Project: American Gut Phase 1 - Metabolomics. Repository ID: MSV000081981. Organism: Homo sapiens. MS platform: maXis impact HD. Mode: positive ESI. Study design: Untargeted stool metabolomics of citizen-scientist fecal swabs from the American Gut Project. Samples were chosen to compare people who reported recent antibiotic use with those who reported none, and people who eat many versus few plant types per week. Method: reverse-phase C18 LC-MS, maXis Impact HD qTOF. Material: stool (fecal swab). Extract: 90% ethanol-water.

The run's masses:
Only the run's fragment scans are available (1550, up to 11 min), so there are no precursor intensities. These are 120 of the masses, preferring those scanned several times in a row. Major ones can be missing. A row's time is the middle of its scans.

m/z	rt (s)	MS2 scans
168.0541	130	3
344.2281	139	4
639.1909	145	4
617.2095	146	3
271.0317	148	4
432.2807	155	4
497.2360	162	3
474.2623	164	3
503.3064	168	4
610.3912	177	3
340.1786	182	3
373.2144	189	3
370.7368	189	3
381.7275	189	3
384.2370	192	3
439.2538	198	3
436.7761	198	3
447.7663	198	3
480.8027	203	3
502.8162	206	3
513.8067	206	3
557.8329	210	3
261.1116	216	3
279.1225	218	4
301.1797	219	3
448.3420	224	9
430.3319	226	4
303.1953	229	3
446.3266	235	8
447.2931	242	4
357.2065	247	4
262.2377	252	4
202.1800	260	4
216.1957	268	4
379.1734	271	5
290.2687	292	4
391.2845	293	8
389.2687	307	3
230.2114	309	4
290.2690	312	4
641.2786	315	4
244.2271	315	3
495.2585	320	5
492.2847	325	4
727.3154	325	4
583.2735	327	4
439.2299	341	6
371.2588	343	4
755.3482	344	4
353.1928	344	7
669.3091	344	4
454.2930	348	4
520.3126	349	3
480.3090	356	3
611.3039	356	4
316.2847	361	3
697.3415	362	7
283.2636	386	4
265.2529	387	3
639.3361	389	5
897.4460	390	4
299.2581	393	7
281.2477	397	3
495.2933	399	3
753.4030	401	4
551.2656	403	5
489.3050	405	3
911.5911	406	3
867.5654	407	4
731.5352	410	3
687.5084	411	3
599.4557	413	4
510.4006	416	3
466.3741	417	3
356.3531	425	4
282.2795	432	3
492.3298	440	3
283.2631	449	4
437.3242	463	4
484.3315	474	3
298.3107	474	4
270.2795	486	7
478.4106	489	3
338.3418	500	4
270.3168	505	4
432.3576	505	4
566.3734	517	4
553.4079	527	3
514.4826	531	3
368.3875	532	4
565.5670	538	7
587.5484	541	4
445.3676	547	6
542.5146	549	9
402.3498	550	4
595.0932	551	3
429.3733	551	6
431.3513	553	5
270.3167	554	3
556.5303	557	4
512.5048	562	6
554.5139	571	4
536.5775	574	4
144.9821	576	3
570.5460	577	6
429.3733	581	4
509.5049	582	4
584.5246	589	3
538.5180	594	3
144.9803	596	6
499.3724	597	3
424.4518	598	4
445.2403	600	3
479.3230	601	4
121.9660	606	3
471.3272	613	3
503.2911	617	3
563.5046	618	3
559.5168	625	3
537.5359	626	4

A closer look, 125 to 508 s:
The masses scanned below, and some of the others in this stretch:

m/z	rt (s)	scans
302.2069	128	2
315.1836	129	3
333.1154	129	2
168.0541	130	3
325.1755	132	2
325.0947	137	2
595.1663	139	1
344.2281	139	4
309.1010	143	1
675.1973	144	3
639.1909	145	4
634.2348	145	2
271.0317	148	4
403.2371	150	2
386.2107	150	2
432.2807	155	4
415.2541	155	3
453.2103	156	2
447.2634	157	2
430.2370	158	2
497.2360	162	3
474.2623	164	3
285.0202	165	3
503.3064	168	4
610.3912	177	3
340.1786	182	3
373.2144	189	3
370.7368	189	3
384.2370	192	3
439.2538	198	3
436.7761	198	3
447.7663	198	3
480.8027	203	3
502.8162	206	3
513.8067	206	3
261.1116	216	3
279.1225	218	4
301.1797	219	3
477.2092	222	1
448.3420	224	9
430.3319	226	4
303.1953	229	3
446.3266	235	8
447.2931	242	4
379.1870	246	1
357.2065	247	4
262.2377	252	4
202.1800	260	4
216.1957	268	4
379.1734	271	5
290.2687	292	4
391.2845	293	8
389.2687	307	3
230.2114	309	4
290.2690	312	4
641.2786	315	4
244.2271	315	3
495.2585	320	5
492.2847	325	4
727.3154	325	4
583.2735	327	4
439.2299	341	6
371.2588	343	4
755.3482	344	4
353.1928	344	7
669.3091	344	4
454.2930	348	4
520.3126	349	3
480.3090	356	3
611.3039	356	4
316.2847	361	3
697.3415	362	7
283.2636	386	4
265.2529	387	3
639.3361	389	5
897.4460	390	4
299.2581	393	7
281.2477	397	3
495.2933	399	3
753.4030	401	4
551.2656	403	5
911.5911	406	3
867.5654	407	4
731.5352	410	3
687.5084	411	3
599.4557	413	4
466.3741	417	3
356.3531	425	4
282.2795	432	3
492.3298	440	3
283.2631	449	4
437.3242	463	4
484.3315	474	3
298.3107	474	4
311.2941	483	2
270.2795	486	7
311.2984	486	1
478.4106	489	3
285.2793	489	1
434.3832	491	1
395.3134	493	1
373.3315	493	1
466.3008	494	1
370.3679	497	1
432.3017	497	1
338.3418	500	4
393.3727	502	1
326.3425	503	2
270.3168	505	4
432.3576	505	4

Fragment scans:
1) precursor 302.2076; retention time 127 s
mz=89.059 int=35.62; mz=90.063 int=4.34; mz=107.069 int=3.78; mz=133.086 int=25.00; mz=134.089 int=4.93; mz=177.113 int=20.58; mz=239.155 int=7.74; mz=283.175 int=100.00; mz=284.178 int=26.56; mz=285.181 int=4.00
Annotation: Reads as magnesium adduct ion (MgC16H31O2Na+).

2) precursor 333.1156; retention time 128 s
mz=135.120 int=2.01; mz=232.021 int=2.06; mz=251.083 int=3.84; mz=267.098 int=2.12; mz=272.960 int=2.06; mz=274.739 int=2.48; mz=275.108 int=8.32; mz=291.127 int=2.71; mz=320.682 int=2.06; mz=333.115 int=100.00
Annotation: Tentative composition C12H22NaO9+. A better scan would help confirm this.

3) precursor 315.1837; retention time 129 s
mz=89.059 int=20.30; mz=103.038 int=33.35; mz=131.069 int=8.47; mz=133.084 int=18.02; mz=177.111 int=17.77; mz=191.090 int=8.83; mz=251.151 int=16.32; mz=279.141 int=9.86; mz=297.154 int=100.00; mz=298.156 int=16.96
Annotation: Reads as magnesium adduct ion (MgC15H31O3S+).

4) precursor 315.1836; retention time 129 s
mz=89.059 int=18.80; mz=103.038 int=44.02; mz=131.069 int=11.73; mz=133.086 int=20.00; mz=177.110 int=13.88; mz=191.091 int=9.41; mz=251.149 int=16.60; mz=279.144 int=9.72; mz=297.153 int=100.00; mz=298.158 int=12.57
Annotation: Reads as magnesium adduct ion (MgC15H31O3S+).

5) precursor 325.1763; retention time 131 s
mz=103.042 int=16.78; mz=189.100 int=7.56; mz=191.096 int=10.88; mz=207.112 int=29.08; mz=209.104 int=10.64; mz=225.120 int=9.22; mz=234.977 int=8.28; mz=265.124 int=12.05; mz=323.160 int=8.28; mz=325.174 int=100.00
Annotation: Tentative composition C16H25N2O5+. A better scan would help confirm this.

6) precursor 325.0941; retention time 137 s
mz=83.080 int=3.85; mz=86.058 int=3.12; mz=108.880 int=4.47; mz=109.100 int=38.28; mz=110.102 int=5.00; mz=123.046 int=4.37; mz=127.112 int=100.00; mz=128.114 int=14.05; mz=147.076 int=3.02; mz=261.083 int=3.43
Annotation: Fragments with one fitting formula: 127.112 C8H15O+, 109.100 C8H13+. Formula: undetermined. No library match.

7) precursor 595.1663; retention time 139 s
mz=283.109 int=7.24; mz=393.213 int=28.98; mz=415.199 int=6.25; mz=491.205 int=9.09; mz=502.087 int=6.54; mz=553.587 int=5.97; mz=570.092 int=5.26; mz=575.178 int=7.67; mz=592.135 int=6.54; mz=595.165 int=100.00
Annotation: Tentative composition C27H31O15+. A better scan would help confirm this.

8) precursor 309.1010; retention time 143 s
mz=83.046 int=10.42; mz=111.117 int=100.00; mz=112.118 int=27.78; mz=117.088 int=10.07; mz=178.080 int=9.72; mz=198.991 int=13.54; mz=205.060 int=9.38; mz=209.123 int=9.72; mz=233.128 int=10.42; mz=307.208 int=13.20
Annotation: Fragments with one fitting formula: 111.117 C8H15+. Candidate ion formulas, none certain: C13H17N4O3S+, score 0.13. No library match.

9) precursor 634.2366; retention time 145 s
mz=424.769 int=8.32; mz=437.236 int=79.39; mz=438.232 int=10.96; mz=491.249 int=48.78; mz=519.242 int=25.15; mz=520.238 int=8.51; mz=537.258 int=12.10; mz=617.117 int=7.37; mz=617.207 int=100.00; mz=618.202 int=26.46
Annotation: Mass differences fit NH3 to 617.207. Formula: undetermined. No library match.

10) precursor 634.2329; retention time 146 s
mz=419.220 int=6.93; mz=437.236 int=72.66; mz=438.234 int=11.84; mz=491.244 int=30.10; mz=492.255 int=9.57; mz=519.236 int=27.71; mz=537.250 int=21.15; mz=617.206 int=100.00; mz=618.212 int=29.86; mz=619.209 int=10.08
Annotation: Tentative composition C32H36N5O7S+.
Annotated peaks:
617.206: C32H33N4O7S+ (NH3 lost)
537.250: C32H33N4O4+ (H3NO3S lost)

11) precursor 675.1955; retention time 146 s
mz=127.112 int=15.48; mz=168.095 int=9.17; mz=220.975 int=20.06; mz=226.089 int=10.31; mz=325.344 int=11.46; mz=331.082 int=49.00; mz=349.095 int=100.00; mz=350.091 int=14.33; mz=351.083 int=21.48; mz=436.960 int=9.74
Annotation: Fragments with one fitting formula: 127.112 C8H15O+. Formula: undetermined. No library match.

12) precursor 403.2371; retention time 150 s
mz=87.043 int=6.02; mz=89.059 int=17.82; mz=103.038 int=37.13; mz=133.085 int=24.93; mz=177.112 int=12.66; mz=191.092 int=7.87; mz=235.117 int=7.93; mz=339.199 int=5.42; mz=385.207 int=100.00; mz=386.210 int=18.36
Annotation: Reads as magnesium adduct ion (MgC14H36N4O6Na+).

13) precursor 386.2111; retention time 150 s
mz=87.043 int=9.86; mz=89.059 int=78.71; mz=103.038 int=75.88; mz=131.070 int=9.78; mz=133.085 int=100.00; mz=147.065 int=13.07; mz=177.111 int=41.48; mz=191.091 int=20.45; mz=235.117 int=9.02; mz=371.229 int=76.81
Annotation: Reads as magnesium adduct ion (MgC13H34N2O9+).

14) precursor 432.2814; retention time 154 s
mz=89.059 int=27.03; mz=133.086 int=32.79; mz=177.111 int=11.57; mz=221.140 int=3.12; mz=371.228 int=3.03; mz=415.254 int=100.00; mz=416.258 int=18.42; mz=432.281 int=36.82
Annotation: Likely Nonaethylene glycol, OCCOCCOCCOCCOCCOCCOCCOCCOCCO (C18H38O10, [M+NH4]+). Likely class: Organooxygen compounds.
Annotated peaks:
432.281: C18H42NO10+ precursor
415.254: C18H39O10+ (NH3 lost)
177.111: C8H17O4+
133.086: C6H13O3+
89.059: C4H9O2+
Structure candidates for C18H38O10 [M+NH4]+, most likely first:
Nonaethylene glycol, OCCOCCOCCOCCOCCOCCOCCOCCOCCO (0.87)
none of these (0.13)

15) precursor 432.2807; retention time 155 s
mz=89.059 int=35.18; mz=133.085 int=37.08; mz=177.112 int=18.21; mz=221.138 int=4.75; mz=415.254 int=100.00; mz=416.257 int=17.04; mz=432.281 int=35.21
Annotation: Likely Nonaethylene glycol, OCCOCCOCCOCCOCCOCCOCCOCCOCCO (C18H38O10, [M+NH4]+). Likely class: Organooxygen compounds.
Annotated peaks:
432.281: C18H42NO10+ precursor
415.254: C18H39O10+ (NH3 lost)
221.138: C10H21O5+
177.112: C8H17O4+
133.085: C6H13O3+
89.059: C4H9O2+
Structure candidates for C18H38O10 [M+NH4]+, most likely first:
Nonaethylene glycol, OCCOCCOCCOCCOCCOCCOCCOCCOCCO (0.87)
none of these (0.13)

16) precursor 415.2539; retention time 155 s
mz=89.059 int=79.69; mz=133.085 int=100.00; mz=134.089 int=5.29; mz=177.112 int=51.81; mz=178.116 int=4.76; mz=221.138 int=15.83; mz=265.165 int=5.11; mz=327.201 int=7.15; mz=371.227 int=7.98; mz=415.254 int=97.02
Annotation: Elutes with scan 14, and the two masses fit one molecule, C18H38O10, as [M+NH4]+ there and [M+H]+ here. Neutral formula C18H38O10 ([M+H]+); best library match Nonaethylene glycol, SMILES OCCOCCOCCOCCOCCOCCOCCOCCOCCO. Regioisomers cannot be ruled out by MS2. (Organooxygen compounds).
Annotated peaks:
415.254: C18H39O10+ precursor
371.227: C16H35O9+ (C2H4O lost)
327.201: C14H31O8+ (C4H8O2 lost)
265.165: C12H25O6+
221.138: C10H21O5+
177.112: C8H17O4+
133.085: C6H13O3+
89.059: C4H9O2+

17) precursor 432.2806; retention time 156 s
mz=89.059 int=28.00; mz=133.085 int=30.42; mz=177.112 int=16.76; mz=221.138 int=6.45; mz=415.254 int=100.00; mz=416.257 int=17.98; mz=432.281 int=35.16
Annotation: Likely Nonaethylene glycol, OCCOCCOCCOCCOCCOCCOCCOCCOCCO (C18H38O10, [M+NH4]+). Likely class: Organooxygen compounds.
Annotated peaks:
432.281: C18H42NO10+ precursor
415.254: C18H39O10+ (NH3 lost)
221.138: C10H21O5+
177.112: C8H17O4+
133.085: C6H13O3+
89.059: C4H9O2+
Structure candidates for C18H38O10 [M+NH4]+, most likely first:
Nonaethylene glycol, OCCOCCOCCOCCOCCOCCOCCOCCOCCO (0.87)
none of these (0.13)

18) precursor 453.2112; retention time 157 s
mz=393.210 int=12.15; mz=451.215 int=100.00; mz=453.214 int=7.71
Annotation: Elutes with scan 14, and the two masses fit one molecule, C18H38O10, as [M+NH4]+ there and [M+K]+ here. That would make the ion C18H38KO10+.

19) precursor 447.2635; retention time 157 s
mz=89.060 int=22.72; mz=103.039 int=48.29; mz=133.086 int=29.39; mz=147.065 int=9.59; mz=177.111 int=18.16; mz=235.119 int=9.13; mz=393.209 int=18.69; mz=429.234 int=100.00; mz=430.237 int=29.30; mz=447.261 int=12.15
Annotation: Fragments with one fitting formula: 103.039 C4H7O3+, 89.060 C4H9O2+. Formula: undetermined. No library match.

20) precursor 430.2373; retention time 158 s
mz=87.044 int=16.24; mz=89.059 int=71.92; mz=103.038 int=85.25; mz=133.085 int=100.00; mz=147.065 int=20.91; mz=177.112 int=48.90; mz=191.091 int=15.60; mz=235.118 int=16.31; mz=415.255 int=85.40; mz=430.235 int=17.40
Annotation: Fragments with one fitting formula: 89.059 C4H9O2+, 87.044 C4H7O2+. Formula: undetermined. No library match.

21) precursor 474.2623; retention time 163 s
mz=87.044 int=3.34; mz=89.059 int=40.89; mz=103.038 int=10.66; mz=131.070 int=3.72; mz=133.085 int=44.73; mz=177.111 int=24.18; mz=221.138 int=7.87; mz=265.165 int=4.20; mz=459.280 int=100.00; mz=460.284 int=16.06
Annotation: Fragments with one fitting formula: 103.038 C4H7O3+, 89.059 C4H9O2+. Formula: undetermined. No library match.

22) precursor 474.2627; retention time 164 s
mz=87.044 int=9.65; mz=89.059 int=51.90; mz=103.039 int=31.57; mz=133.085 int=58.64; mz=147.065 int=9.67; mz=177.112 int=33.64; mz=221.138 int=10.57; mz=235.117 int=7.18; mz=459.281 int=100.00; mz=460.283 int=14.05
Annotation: Fragments with one fitting formula: 103.039 C4H7O3+, 89.059 C4H9O2+, 87.044 C4H7O2+. Formula: undetermined. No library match.

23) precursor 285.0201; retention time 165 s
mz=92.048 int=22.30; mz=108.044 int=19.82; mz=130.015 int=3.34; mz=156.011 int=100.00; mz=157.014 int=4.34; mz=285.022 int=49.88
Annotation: [M+H]+ of C10H9ClN4O2S; a weak lead is Sulfaclozine, Nc1ccc(S(=O)(=O)Nc2cncc(Cl)n2)cc1 or something close to it. Likely class: Benzene and substituted derivatives. A better scan would help confirm this.
Annotated peaks:
285.022: C10H10ClN4O2S+ precursor
156.011: C6H6NO2S+
108.044: C6H6NO+

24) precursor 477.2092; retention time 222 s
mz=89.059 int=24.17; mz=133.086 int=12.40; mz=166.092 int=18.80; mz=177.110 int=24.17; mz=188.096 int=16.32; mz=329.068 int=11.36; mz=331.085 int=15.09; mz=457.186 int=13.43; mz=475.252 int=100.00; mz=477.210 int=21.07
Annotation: Fragments with one fitting formula: 133.086 C6H13O3+, 89.059 C4H9O2+. Formula: undetermined. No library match.

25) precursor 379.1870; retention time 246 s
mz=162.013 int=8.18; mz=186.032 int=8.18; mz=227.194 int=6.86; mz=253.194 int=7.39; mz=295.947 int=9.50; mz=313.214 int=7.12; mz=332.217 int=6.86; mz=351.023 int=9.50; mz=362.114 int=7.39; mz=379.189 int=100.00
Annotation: Ion formula C22H28NaO4+; adduct and structure open. This ion alone may not settle the call.

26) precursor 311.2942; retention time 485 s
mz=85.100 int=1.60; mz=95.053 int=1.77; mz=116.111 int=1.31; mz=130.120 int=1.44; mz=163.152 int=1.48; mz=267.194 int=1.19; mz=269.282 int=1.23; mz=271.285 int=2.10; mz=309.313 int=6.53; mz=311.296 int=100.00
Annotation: Tentative composition C20H39O2+.

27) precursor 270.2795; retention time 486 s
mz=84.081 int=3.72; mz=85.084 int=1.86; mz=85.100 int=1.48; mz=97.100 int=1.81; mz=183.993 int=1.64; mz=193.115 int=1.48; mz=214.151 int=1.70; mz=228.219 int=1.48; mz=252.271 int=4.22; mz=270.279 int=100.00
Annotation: Tentative composition C17H36NO+.

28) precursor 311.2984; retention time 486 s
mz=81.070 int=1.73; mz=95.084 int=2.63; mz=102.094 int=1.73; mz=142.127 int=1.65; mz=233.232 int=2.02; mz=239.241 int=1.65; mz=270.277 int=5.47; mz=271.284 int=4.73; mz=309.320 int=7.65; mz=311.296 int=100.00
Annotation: Fragments with one fitting formula: 81.070 C6H9+. Formula: undetermined. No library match.

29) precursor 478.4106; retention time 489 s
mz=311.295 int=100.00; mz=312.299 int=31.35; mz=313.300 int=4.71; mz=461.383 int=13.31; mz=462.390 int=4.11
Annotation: Ion formula C26H56NO6+; adduct and structure open. Much of the strong signal is not assigned to this ion.

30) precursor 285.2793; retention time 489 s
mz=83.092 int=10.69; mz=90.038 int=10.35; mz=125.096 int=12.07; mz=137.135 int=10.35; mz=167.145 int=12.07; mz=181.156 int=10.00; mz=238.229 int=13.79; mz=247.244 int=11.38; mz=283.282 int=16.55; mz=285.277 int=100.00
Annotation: Ion formula C18H37O2+; adduct and structure open. A better scan would help confirm this.

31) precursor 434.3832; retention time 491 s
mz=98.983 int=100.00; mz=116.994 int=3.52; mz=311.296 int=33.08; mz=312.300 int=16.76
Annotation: C24H52NO5+; most likely C24H48O5 as [M+NH4]+. No structure assigned. Much of the strong signal is not assigned to this ion.

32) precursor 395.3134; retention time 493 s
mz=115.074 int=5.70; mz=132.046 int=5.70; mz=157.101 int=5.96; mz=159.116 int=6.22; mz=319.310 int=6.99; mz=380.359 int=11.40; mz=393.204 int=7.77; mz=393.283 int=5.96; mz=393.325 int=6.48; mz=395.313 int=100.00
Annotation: Tentative composition C24H43O4+. A better scan would help confirm this.

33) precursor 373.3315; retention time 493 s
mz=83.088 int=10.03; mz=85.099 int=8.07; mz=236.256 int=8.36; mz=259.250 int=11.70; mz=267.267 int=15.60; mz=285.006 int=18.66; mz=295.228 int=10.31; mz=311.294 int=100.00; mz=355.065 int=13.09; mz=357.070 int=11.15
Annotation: C22H45O4+; most likely C22H44O4 as [M+H]+. No structure assigned.
Annotated peaks:
311.294: C20H39O2+ (C2H6O2 lost)
267.267: C18H35O+
Structure candidates for C22H44O4 [M+H]+, most likely first:
2-(2-hydroxyethoxy)ethyl octadecanoate, CCCCCCCCCCCCCCCCCC(=O)OCCOCCO (0.44)
2-(2-hydroxyethoxy)ethyl 16-methylheptadecanoate, CC(C)CCCCCCCCCCCCCCC(=O)OCCOCCO (0.14)
2-(2-hydroxyethoxy)ethyl 2-octyldecanoate, CCCCCCCCC(CCCCCCCC)C(=O)OCCOCCO (0.07)
none of these (0.35)

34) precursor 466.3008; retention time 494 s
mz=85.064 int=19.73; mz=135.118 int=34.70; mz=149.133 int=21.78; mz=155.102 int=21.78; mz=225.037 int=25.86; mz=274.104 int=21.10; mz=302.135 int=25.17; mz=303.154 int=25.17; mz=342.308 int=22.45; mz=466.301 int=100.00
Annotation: Tentative composition C26H44NO4S+. A better scan would help confirm this.

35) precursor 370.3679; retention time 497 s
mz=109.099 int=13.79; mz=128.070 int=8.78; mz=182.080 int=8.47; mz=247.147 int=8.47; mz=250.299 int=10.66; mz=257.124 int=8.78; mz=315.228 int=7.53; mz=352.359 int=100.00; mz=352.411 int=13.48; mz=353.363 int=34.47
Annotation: Tentative composition C23H48NO2+.

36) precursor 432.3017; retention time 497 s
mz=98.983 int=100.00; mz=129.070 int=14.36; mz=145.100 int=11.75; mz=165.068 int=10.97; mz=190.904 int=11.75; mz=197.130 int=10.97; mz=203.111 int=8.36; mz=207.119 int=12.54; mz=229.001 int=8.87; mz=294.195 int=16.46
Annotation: Fragments with one fitting formula: 145.100 C11H13+, 129.070 C10H9+. Formula: undetermined. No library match.

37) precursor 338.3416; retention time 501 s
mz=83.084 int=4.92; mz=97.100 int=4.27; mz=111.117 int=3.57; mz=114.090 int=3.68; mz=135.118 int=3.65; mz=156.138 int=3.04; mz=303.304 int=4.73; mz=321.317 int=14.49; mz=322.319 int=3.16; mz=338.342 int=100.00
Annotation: Ion formula C22H44NO+; adduct and structure open. A better scan would help confirm this.

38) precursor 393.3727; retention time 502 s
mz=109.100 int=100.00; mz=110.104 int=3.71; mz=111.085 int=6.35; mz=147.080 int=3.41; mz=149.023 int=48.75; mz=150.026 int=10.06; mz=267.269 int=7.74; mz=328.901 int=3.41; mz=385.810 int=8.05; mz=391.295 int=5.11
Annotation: Tentative composition C26H49O2+. A better scan would help confirm this.

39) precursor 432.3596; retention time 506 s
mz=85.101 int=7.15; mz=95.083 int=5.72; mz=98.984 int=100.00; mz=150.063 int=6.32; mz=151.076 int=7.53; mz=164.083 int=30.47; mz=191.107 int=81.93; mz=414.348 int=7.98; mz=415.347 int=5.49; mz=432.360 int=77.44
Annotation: Fragments with one fitting formula: 151.076 C9H11O2+, 85.101 C6H13+. Formula: undetermined. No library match.

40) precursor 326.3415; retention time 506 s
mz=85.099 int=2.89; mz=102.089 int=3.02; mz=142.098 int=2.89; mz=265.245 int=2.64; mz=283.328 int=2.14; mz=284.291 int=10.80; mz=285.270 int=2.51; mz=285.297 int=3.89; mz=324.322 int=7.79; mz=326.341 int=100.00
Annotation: Ion formula C21H44NO+; adduct and structure open. A better scan would help confirm this.

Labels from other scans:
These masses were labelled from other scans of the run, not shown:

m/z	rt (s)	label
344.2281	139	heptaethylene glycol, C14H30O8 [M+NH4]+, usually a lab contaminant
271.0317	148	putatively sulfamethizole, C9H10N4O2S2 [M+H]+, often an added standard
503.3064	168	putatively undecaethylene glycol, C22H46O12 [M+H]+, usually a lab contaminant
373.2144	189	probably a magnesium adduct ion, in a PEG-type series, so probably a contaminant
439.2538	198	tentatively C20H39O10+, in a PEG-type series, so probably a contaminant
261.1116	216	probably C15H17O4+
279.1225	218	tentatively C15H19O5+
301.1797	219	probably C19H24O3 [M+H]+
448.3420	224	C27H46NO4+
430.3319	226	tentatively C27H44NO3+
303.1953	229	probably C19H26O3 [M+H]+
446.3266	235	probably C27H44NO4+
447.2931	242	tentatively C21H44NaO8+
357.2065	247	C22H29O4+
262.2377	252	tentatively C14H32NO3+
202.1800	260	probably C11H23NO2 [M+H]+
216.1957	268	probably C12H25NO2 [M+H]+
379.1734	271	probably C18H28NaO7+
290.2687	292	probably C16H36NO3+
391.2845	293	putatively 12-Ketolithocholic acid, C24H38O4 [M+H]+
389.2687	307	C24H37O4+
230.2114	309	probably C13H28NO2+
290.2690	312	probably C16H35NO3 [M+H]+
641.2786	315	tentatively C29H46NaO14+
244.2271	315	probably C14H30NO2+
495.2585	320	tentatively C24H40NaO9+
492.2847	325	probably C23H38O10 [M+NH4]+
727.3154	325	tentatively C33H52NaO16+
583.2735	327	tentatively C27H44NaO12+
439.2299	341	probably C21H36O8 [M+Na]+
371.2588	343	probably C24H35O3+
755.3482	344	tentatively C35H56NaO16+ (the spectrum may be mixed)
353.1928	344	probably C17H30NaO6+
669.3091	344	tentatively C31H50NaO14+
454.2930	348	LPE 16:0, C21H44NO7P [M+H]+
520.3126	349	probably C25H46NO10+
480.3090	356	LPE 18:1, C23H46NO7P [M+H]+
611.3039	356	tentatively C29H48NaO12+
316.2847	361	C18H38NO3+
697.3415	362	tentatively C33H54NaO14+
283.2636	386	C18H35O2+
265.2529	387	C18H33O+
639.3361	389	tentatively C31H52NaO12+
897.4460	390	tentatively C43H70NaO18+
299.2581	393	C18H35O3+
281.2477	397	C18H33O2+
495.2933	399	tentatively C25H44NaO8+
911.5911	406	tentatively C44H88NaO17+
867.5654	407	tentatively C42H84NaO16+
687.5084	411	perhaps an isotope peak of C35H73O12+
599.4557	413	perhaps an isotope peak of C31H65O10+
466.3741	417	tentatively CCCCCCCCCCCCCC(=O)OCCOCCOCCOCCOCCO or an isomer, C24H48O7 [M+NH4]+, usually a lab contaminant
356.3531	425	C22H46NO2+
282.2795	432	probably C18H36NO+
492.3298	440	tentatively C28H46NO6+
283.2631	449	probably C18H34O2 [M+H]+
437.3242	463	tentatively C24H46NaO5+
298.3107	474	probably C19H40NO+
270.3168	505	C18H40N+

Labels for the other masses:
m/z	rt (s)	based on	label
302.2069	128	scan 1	probably a magnesium adduct ion
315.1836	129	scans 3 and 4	probably a magnesium adduct ion
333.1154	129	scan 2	tentatively C12H22NaO9+
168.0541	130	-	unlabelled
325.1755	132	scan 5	tentatively C16H25N2O5+
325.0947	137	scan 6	unlabelled
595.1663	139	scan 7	tentatively C27H31O15+
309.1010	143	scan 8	unlabelled
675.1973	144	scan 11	unlabelled
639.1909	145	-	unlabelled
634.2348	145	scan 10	tentatively C32H36N5O7S+
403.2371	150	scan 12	probably a magnesium adduct ion
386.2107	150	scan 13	probably a magnesium adduct ion
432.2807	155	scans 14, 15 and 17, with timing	probably [M+NH4]+ of the molecule that gives 415.2541 (putatively Nonaethylene glycol), usually a lab contaminant
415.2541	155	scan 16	putatively Nonaethylene glycol, C18H38O10 [M+H]+, usually a lab contaminant
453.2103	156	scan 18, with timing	probably [M+K]+ of the molecule that gives 415.2541 (putatively Nonaethylene glycol), usually a lab contaminant
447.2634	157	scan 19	unlabelled
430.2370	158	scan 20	unlabelled
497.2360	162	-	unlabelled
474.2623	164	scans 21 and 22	unlabelled
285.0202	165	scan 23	tentatively Sulfaclozine or an isomer, C10H9ClN4O2S [M+H]+, often an added standard
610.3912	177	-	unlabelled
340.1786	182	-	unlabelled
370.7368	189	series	likely an ethoxylated polymer, one of a series with steps of C2H4O
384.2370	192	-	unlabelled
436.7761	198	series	likely an ethoxylated polymer, one of a series with steps of C2H4O
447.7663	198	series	likely an ethoxylated polymer, one of a series with steps of C2H4O
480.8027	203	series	likely an ethoxylated polymer, one of a series with steps of C2H4O
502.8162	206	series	likely an ethoxylated polymer, one of a series with steps of C2H4O
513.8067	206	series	likely an ethoxylated polymer, one of a series with steps of C2H4O
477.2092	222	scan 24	unlabelled
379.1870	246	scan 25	probably C22H28NaO4+
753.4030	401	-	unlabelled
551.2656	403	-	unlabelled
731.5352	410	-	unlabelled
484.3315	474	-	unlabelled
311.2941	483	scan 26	tentatively C20H39O2+
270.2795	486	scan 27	tentatively C17H36NO+
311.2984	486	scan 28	unlabelled
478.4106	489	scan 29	probably C26H56NO6+ (the spectrum may be mixed)
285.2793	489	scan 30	probably C18H37O2+
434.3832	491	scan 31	probably C24H48O5 [M+NH4]+ (the spectrum may be mixed)
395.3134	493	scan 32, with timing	tentatively C24H43O4+, though it may just be [M+Na]+ of the molecule that gives 373.3315 (C22H44O4)
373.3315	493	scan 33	probably C22H44O4 [M+H]+
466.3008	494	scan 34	tentatively C26H44NO4S+
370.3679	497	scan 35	tentatively C23H48NO2+
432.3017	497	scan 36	unlabelled
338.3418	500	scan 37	probably C22H44NO+
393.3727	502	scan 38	tentatively C26H49O2+
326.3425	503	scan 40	probably C21H44NO+
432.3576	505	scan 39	unlabelled

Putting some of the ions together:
- At 155 s, 3 masses probably come from one molecule, putatively Nonaethylene glycol (C18H38O10), usually a lab contaminant: 415.2541 [M+H]+, 432.2807 [M+NH4]+ and 453.2103 [M+K]+.